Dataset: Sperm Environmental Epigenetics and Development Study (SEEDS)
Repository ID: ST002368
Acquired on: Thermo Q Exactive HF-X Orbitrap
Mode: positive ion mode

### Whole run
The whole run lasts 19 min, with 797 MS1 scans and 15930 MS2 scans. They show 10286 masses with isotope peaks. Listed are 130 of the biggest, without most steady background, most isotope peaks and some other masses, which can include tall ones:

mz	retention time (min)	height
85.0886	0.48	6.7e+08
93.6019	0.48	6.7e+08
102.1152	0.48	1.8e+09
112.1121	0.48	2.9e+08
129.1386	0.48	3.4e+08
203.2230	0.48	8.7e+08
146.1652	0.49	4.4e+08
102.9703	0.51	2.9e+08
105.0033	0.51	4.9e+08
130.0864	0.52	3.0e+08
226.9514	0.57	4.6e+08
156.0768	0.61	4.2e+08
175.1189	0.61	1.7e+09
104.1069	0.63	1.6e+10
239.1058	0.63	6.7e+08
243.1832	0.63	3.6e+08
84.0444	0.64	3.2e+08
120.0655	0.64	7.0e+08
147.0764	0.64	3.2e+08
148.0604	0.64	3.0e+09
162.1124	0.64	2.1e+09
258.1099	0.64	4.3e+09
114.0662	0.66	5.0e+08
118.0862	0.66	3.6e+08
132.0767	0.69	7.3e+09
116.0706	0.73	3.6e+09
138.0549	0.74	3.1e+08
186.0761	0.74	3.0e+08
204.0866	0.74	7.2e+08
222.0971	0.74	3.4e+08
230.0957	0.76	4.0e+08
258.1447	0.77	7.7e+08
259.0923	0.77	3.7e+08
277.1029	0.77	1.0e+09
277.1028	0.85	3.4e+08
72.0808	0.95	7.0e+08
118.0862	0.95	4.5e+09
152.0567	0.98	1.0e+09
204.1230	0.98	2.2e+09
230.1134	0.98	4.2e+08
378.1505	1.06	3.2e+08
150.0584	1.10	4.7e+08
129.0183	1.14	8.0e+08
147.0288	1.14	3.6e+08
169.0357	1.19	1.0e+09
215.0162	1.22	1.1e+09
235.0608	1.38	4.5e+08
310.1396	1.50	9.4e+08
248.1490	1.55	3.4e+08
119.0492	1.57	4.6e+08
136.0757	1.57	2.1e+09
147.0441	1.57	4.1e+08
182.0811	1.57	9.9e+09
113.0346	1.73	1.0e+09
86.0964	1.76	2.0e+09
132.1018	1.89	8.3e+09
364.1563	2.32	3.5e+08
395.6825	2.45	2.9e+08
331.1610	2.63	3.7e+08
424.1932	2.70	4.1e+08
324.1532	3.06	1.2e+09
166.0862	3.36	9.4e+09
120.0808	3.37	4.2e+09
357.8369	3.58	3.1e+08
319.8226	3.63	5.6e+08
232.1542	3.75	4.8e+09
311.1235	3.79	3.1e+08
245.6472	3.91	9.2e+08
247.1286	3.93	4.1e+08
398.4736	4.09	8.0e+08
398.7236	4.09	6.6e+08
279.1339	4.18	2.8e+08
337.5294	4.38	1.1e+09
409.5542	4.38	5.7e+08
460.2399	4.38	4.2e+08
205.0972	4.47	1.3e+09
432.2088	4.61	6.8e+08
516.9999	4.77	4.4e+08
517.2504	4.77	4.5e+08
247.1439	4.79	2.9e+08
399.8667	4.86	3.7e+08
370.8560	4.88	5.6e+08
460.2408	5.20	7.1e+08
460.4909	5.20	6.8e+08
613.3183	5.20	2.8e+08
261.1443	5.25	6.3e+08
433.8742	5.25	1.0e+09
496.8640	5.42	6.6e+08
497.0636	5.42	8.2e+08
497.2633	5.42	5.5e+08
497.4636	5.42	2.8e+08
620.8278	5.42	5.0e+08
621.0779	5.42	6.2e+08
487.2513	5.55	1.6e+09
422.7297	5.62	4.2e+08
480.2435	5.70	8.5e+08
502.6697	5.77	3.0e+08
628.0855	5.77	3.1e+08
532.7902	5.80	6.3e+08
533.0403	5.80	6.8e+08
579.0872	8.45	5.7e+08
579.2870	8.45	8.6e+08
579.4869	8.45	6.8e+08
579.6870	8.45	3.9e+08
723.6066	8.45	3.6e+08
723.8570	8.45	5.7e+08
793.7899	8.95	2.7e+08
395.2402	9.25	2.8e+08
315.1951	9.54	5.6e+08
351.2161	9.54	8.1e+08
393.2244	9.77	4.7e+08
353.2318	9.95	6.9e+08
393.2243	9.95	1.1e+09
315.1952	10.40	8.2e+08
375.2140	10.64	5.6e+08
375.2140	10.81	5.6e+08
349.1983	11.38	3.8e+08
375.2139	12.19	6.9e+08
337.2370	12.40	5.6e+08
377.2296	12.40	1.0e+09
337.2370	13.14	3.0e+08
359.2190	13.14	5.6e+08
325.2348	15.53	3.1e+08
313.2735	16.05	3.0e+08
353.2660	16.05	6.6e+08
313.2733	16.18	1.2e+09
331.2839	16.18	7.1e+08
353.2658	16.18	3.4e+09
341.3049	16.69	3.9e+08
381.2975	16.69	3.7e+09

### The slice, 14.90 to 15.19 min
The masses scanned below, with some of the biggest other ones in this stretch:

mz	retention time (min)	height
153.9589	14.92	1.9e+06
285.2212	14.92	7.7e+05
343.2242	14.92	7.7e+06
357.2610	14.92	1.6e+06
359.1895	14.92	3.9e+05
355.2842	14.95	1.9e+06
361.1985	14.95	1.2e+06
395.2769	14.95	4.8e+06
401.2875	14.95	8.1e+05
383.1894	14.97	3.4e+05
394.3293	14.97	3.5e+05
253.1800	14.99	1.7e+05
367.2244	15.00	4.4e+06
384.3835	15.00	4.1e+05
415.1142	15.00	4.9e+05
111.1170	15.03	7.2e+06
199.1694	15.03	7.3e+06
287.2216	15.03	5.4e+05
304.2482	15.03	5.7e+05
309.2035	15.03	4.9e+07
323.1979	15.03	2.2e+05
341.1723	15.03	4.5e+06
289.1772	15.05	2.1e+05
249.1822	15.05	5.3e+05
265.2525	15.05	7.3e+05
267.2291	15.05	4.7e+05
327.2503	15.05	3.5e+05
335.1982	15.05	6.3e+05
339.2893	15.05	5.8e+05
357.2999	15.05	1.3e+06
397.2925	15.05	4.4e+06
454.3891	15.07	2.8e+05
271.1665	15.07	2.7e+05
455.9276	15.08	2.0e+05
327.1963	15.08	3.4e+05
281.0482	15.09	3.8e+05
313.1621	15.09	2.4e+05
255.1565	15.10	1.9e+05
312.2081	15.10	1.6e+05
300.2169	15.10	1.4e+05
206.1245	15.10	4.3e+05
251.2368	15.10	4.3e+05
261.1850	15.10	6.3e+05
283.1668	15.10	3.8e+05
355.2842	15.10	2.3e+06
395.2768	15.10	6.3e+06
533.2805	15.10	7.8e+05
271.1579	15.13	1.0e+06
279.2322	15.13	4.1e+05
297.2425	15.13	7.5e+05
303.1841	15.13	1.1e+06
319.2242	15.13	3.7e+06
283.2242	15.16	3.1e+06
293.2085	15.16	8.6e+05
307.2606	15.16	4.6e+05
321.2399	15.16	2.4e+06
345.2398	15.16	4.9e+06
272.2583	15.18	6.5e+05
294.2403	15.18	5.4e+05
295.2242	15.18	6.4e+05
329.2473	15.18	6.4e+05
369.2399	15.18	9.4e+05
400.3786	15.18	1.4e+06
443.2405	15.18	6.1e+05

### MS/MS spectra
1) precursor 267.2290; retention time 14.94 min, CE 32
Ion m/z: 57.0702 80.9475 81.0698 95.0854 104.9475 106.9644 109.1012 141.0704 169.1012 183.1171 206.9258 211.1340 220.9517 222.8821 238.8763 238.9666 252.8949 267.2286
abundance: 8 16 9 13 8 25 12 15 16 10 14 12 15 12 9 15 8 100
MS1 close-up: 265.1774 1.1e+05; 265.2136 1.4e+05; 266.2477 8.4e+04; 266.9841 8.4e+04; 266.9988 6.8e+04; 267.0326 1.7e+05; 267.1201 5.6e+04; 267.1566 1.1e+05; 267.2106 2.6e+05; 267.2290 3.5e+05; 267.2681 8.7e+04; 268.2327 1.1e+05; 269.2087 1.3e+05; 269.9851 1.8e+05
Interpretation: Small ions: 57.0702 C4H9+. No formula scored well. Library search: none. The spectrum may be mixed.

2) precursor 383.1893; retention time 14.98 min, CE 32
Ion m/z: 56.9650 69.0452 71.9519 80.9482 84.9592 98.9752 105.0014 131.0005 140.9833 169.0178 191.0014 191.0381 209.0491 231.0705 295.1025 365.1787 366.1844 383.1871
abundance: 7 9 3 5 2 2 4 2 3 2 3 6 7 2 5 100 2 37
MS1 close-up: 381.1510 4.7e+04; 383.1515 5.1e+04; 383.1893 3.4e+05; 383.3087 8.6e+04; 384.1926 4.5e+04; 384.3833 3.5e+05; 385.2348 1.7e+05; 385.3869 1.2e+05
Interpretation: Neutral losses: H2O to 365.1787. Small ions: 69.0452 C3H5N2+. No formula scored well. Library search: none.

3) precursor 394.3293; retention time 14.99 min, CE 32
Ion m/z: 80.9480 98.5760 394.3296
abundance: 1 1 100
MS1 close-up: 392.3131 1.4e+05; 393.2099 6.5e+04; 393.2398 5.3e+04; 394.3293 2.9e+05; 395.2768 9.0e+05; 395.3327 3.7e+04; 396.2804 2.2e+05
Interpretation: Ion formula C22H45NNaO3+; adduct and structure open. Another ion of the same compound would help confirm this.

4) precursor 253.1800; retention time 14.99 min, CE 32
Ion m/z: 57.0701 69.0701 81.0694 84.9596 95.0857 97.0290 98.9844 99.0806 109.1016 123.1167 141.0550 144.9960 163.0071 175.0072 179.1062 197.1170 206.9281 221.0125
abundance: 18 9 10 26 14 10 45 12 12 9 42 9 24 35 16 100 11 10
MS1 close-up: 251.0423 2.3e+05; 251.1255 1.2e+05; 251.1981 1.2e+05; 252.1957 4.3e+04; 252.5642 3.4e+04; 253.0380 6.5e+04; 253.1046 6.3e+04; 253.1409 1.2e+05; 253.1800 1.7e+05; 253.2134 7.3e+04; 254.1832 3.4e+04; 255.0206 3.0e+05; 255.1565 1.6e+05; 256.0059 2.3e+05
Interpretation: Best ion formula, uncertain: C15H25O3+. Estimated probability 0.61. The spectrum may be mixed.
Peaks:
- m/z 57.0701 C4H9+
- m/z 69.0701 C5H9+
- m/z 81.0694 C6H9+
- m/z 95.0857 C7H11+
- m/z 97.0290 C5H5O2+
- m/z 99.0806 C6H11O+
- m/z 109.1016 C8H13+
- m/z 123.1167 C9H15+
- m/z 141.0550 C7H9O3+
- m/z 179.1062 C11H15O2+ (C4H10O lost)
- m/z 197.1170 C11H17O3+ (C4H8 lost)

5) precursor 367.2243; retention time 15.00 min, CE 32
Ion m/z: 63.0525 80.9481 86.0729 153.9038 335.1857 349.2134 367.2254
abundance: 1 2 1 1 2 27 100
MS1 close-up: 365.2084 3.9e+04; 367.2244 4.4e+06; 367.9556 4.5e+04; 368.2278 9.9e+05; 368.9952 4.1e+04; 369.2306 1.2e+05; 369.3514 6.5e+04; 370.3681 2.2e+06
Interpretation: Best ion formula, uncertain: C22H32NaO3+. Estimated probability 0.65.
Peaks:
- m/z 349.2134 C22H30NaO2+ (H2O lost)
- m/z 367.2254 C22H32NaO3+ precursor
Possible structures for C22H32O3 [M+Na]+ (probability):
- anacardic acid diene, CCCC=CCC=CCCCCCCCc1cccc(O)c1C(=O)O: 0.18
- C=C(C)C1CCC(C)=CC1c1c(O)cc(CCCCC)c(CO)c1O: 0.03
- none of these: 0.79

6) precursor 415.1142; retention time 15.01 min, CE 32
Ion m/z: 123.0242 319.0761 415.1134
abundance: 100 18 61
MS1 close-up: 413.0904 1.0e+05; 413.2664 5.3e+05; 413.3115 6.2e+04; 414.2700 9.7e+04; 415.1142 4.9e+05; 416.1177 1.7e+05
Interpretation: C26H17F2O3+; most likely C26H16F2O3 as [M+H]+. No structure assigned. Estimated probability 0.84.
Peaks:
- m/z 123.0242 C7H4FO+
- m/z 415.1134 C26H17F2O3+ precursor
Possible structures for C26H16F2O3 [M+H]+ (probability):
- O=C(c1ccc(F)cc1)c1ccc(Oc2ccc(C(=O)c3ccc(F)cc3)cc2)cc1: 0.46
- O=C(c1ccc(Oc2ccc(C(=O)c3ccccc3F)cc2)cc1)c1ccccc1F: 0.07
- O=C(c1ccc(Oc2ccc(C(=O)c3cccc(F)c3)cc2)cc1)c1cccc(F)c1: 0.06
- none of these: 0.41

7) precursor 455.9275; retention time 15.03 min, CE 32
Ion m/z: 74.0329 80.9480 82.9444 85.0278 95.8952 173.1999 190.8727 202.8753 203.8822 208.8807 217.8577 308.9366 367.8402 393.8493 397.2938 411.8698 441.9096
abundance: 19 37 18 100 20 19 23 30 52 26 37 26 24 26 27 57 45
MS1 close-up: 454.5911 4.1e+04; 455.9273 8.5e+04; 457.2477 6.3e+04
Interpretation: Likely inorganic or metal-containing ion. Estimated probability 0.65.

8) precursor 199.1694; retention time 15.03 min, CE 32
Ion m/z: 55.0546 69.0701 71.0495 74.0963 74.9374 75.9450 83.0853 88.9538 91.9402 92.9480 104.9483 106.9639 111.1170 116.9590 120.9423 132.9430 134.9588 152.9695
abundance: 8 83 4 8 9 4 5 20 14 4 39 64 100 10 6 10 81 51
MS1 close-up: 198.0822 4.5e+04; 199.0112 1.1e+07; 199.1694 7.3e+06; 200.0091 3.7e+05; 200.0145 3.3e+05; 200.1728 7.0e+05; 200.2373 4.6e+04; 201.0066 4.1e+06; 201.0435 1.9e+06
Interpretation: Best ion formula, uncertain: C12H23O2+. Much of the strong signal is not assigned to this ion. The spectrum may be mixed.

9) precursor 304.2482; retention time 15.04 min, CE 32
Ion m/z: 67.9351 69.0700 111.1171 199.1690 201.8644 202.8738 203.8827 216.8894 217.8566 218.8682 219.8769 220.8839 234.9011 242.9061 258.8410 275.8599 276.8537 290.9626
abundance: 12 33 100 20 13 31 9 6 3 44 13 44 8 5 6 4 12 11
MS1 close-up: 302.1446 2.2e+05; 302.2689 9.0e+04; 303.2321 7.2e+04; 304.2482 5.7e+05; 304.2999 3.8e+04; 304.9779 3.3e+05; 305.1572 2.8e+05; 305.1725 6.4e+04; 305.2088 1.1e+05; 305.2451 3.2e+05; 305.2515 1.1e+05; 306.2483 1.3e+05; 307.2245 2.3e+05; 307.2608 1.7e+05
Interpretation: [M+NH4]+ of C16H30O4, probably 2,2,4-Trimethyl-1,3-pentadienol diisobutyrate, CC(C)C(=O)OCC(C)(C)C(OC(=O)C(C)C)C(C)C.

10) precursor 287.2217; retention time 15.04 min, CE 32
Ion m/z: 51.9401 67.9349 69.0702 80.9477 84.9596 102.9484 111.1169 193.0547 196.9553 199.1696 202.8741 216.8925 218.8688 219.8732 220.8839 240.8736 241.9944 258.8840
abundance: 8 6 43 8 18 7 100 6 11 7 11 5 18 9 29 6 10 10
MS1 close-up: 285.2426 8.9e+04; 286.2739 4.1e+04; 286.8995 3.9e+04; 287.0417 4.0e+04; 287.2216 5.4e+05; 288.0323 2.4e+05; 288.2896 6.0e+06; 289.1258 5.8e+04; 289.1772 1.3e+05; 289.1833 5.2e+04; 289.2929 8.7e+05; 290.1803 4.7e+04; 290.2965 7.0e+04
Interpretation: Comes out with scan 9, and together they fit one molecule, C16H30O4, as [M+NH4]+ there and [M+H]+ here. [M+H]+ of C16H30O4, probably 2,2,4-Trimethyl-1,3-pentadienol diisobutyrate, CC(C)C(=O)OCC(C)(C)C(OC(=O)C(C)C)C(C)C. Estimated probability 0.80.
Peaks:
- m/z 69.0702 C5H9+
- m/z 111.1169 C8H15+
- m/z 199.1696 C12H23O2+ (C4H8O2 lost)
Possible structures for C16H30O4 [M+H]+ (probability):
- 2,2,4-Trimethyl-1,3-pentadienol diisobutyrate, CC(C)C(=O)OCC(C)(C)C(OC(=O)C(C)C)C(C)C: 0.80
- 2,4,4-trimethylpentane-1,3-diyl bis(2-methylpropanoate), CC(C)C(=O)OCC(C)C(OC(=O)C(C)C)C(C)(C)C: 0.04
- none of these: 0.16

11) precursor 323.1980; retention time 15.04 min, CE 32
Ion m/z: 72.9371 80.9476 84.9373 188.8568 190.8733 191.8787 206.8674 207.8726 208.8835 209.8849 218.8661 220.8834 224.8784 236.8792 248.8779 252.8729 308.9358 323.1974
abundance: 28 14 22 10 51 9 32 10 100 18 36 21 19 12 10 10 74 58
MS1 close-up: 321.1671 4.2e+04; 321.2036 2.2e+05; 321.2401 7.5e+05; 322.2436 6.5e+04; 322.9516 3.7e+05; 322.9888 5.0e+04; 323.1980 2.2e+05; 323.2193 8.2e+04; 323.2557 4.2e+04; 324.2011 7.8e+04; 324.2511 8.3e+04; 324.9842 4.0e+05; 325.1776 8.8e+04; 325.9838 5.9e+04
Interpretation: Best ion formula, uncertain: C17H32KO3+. Another ion of the same compound would help confirm this. Much of the strong signal is not assigned to this ion. The spectrum may be mixed.

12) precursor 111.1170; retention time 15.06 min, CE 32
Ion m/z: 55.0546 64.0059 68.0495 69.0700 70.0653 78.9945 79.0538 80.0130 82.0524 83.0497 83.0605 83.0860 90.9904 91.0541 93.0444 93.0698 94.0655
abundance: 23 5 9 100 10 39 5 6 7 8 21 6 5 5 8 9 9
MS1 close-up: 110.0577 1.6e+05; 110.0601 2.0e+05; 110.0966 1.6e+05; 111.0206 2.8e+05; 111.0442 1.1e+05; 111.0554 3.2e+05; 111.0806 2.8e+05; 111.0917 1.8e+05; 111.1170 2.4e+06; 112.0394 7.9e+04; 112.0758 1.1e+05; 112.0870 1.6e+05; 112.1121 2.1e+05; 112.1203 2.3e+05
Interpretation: Neutral losses: C3H6 to 69.0700, C4H8 to 55.0546. Small ions: 83.0860 C6H11+, 69.0700 C5H9+, 55.0546 C4H7+. No formula scored well. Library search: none.

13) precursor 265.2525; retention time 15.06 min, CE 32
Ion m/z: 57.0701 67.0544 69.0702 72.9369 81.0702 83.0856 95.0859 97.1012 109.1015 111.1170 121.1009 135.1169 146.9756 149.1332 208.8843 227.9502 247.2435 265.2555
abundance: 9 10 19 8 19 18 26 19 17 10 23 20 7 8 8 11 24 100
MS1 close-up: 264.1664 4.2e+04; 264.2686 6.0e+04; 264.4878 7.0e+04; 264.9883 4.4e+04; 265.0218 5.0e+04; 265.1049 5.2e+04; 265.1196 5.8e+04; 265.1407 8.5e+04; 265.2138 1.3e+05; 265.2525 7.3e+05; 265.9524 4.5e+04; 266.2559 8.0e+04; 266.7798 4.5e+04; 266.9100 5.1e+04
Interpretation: Small ions: 149.1332 C11H17+, 135.1169 C10H15+, 121.1009 C9H13+, 111.1170 C8H15+, 109.1015 C8H13+, 97.1012 C7H13+, 95.0859 C7H11+, 83.0856 C6H11+, 81.0702 C6H9+, 69.0702 C5H9+, 67.0544 C5H7+, 57.0701 C4H9+. No formula scored well. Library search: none.

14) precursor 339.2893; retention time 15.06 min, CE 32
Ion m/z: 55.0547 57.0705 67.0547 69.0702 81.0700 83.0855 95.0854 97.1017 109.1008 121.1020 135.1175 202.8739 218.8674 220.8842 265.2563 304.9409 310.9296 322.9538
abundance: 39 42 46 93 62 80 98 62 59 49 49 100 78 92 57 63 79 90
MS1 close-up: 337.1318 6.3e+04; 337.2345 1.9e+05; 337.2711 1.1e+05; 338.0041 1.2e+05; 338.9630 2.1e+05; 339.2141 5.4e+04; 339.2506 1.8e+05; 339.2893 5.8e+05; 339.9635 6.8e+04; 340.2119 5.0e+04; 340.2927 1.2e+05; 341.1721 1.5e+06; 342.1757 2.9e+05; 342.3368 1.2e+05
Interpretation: Small ions: 135.1175 C10H15+, 109.1008 C8H13+, 97.1017 C7H13+, 95.0854 C7H11+, 83.0855 C6H11+, 81.0700 C6H9+, 69.0702 C5H9+, 67.0547 C5H7+, 57.0705 C4H9+, 55.0547 C4H7+. No formula scored well. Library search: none.

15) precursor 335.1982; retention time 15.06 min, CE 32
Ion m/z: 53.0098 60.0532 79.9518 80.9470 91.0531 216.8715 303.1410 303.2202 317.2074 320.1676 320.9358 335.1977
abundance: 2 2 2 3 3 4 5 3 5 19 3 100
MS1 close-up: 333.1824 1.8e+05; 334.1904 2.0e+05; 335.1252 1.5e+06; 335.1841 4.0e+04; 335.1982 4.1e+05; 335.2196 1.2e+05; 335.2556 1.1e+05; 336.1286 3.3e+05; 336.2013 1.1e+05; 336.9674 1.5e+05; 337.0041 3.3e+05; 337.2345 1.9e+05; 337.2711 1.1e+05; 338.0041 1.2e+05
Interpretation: Ion formula C21H28NaO2+; adduct and structure open. A better scan would help confirm this. The spectrum may be mixed.

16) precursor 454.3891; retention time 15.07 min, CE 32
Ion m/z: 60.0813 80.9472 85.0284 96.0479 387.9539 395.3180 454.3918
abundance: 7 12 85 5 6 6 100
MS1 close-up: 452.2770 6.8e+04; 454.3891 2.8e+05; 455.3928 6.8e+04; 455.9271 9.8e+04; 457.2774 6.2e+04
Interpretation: [M+H]+ of CAR 20:1, C27H51NO4 (rule-based lipid annotation).
Peaks:
- m/z 60.0813 C3H10N+
- m/z 85.0284 C4H5O2+
- m/z 454.3918 C27H52NO4+ precursor

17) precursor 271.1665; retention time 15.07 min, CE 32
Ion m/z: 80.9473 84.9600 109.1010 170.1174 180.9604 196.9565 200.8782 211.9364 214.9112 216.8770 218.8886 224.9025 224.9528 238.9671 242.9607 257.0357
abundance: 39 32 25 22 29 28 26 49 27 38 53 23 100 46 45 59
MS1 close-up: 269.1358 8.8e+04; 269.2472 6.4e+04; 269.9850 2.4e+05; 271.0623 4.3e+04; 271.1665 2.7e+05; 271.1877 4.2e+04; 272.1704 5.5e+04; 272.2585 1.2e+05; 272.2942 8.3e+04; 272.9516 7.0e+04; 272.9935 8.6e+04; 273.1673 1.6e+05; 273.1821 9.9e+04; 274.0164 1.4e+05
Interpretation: Small ions: 170.1174 C9H16NO2+, 109.1010 C8H13+. No formula scored well. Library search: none.

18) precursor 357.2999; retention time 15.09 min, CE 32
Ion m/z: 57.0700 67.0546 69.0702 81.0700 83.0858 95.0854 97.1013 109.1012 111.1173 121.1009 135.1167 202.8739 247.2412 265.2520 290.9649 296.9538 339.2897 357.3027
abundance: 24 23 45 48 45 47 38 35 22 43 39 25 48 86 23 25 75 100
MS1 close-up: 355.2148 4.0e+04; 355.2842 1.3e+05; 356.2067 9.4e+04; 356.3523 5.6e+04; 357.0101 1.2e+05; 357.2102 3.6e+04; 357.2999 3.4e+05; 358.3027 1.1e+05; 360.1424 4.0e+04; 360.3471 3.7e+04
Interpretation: Neutral losses: H2O to 339.2897. Small ions: 135.1167 C10H15+, 121.1009 C9H13+, 111.1173 C8H15+, 109.1012 C8H13+, 97.1013 C7H13+, 95.0854 C7H11+, 83.0858 C6H11+, 81.0700 C6H9+, 69.0702 C5H9+, 67.0546 C5H7+, 57.0700 C4H9+. No formula scored well. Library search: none.

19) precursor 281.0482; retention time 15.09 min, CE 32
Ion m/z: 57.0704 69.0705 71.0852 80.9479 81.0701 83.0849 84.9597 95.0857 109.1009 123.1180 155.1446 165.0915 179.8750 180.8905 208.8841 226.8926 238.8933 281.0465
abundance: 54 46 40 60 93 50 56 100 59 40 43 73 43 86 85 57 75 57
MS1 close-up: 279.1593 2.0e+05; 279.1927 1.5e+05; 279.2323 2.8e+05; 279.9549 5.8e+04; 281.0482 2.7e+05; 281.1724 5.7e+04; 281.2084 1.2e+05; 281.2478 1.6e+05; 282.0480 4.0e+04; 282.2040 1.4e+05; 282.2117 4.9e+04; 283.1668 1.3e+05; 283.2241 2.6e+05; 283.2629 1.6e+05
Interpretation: Likely inorganic or metal-containing ion. A better scan would help confirm this. Estimated probability 0.78. The spectrum may be mixed.

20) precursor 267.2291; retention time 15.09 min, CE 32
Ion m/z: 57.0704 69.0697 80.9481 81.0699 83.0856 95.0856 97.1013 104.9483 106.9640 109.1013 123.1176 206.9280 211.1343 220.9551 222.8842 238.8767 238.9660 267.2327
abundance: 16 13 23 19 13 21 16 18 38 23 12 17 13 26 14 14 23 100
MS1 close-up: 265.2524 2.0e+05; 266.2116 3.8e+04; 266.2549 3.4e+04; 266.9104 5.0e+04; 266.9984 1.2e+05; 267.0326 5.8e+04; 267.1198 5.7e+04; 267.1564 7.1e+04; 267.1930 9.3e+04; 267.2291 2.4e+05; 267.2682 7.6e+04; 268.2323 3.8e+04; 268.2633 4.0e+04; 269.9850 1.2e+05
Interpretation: Small ions: 57.0704 C4H9+. No formula scored well. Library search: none. The spectrum may be mixed.

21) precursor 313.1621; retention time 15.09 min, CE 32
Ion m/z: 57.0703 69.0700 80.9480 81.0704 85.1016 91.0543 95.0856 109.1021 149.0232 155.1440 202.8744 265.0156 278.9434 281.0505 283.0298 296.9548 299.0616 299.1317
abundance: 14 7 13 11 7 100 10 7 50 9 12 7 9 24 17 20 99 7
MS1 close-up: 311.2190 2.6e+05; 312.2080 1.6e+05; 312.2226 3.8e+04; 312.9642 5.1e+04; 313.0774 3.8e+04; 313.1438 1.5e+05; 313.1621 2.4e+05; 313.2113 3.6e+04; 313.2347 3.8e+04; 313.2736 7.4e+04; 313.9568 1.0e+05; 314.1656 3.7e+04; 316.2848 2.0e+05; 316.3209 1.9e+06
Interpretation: Small ions: 95.0856 C7H11+, 91.0543 C7H7+, 85.1016 C6H13+, 81.0704 C6H9+, 69.0700 C5H9+, 57.0703 C4H9+. Commonly read as 91.0543 (benzyl or tropylium), though other structures fit. No formula scored well. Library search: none. The spectrum may be mixed.

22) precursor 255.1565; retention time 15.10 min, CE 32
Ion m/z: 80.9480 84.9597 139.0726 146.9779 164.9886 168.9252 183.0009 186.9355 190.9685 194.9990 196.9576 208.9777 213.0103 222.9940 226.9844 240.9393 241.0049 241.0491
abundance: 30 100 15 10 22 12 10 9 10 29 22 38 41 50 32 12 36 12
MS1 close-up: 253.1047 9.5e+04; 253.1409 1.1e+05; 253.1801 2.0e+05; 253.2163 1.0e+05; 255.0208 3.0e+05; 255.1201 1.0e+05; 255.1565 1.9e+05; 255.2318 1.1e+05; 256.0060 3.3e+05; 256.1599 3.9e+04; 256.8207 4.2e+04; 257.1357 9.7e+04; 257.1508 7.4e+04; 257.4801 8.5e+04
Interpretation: No formula scored well. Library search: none. The spectrum may be mixed.

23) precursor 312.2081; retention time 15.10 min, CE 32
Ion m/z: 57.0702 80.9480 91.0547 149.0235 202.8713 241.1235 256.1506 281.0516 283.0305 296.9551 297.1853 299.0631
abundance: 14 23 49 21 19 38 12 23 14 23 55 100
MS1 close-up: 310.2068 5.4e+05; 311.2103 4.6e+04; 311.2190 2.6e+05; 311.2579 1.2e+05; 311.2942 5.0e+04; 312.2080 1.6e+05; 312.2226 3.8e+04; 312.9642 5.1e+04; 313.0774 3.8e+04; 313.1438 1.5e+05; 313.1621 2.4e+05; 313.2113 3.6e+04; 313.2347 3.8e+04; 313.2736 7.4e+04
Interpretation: Small ions: 91.0547 C7H7+, 57.0702 C4H9+. Commonly read as 91.0547 (benzyl or tropylium), though other structures fit. No formula scored well. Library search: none.

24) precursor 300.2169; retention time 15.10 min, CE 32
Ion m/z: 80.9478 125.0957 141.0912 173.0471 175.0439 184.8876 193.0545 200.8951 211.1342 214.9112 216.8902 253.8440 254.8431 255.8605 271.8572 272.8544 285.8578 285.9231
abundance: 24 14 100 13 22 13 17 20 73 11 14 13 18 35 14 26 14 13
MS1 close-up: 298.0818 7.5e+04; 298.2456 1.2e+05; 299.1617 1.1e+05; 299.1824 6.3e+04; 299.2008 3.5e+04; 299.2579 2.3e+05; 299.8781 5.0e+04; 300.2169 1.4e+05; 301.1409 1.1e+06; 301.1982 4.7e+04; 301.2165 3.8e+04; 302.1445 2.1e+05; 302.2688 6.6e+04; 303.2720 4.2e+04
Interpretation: Small ions: 141.0912 C8H13O2+. No formula scored well. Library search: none.

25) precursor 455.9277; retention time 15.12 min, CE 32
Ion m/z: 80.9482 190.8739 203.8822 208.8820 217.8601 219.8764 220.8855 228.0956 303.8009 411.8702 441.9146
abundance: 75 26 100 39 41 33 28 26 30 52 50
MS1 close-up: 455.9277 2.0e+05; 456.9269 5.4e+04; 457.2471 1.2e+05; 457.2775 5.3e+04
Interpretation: Likely inorganic or metal-containing ion. Estimated probability 0.80.

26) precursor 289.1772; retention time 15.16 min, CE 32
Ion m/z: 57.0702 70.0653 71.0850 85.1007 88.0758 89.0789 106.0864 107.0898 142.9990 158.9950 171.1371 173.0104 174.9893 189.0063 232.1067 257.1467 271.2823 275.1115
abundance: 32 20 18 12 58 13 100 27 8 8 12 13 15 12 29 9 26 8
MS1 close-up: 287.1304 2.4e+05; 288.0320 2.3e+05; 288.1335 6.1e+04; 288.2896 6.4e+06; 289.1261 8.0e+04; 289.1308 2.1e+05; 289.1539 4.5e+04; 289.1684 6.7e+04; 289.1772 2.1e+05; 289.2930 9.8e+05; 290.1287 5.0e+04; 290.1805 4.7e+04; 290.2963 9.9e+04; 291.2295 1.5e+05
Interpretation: Small ions: 106.0864 C4H12NO2+, 88.0758 C4H10NO+, 85.1007 C6H13+, 71.0850 C5H11+, 70.0653 C4H8N+, 57.0702 C4H9+. Commonly read as 70.0653 (proline immonium), though other structures fit. No formula scored well. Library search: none. The spectrum may be mixed.

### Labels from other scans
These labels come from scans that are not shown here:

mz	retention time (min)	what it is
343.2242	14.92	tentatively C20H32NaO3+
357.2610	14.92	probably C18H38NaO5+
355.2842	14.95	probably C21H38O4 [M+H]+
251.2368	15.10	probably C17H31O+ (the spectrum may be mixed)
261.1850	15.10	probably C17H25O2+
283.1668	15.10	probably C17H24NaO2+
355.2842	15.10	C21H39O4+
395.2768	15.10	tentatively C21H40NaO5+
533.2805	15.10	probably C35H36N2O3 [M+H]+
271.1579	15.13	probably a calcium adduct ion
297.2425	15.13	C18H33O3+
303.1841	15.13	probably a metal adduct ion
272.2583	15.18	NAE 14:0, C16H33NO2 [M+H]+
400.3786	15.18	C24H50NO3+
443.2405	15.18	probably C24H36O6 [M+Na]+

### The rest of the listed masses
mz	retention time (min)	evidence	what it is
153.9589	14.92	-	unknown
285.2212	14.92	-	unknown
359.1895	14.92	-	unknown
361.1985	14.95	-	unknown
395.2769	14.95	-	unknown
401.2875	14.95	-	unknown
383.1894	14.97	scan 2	unknown
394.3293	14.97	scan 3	probably C22H45NNaO3+
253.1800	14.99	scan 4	tentatively C15H25O3+ (the spectrum may be mixed)
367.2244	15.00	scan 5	tentatively C22H32NaO3+
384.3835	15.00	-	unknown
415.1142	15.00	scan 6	probably C26H16F2O3 [M+H]+
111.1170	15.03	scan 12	unknown
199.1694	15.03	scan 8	tentatively C12H23O2+ (the spectrum may be mixed)
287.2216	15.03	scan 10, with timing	probably [M+H]+ of the molecule that gives 304.2482 (C16H30O4), usually a lab contaminant
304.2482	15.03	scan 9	likely 2,2,4-Trimethyl-1,3-pentadienol diisobutyrate, C16H30O4 [M+NH4]+, usually a lab contaminant
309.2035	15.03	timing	probably [M+Na]+ of the molecule that gives 304.2482 (C16H30O4), usually a lab contaminant
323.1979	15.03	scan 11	tentatively C17H32KO3+ (the spectrum may be mixed)
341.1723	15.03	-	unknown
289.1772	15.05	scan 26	unknown
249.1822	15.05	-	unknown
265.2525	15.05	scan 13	unknown
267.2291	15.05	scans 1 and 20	unknown
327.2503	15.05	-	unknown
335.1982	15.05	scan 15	probably C21H28NaO2+ (the spectrum may be mixed)
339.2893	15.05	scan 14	unknown
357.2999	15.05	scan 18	unknown
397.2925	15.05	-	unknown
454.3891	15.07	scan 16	CAR 20:1, C27H51NO4 [M+H]+
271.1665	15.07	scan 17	unknown
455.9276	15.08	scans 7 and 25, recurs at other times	probably an inorganic or metal-containing ion (perhaps background, or a peak's tail)
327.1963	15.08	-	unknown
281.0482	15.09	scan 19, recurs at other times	probably an inorganic or metal-containing ion (perhaps background, or a peak's tail)
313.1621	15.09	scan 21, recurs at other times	unknown (perhaps background, or a peak's tail)
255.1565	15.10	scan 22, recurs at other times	unknown (perhaps background, or a peak's tail)
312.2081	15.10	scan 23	unknown
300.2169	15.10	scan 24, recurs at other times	unknown (perhaps background, or a peak's tail)
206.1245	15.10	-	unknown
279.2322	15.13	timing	probably [M+H-H2O]+ of the molecule that gives 297.2425 (C18H32O3)
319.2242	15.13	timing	probably [M+Na]+ of the molecule that gives 297.2425 (C18H32O3)
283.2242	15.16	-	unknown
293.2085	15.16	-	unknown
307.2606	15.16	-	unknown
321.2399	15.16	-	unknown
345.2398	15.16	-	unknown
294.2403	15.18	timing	probably [M+Na]+ of the molecule that gives 272.2583 (NAE 14:0)
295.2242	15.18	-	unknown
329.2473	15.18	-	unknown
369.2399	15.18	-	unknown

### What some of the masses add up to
- At 15.03 min, 3 masses probably come from one molecule, likely 2,2,4-Trimethyl-1,3-pentadienol diisobutyrate (C16H30O4), usually a lab contaminant: 304.2482 [M+NH4]+, 287.2216 [M+H]+ and 309.2035 [M+Na]+.
- At 15.13 min, 3 masses probably come from one molecule, C18H32O3: 297.2425 [M+H]+, 319.2242 [M+Na]+ and 279.2322 [M+H-H2O]+.
- At 15.18 min, 2 masses probably come from one molecule, NAE 14:0 (C16H33NO2): 272.2583 [M+H]+ and 294.2403 [M+Na]+.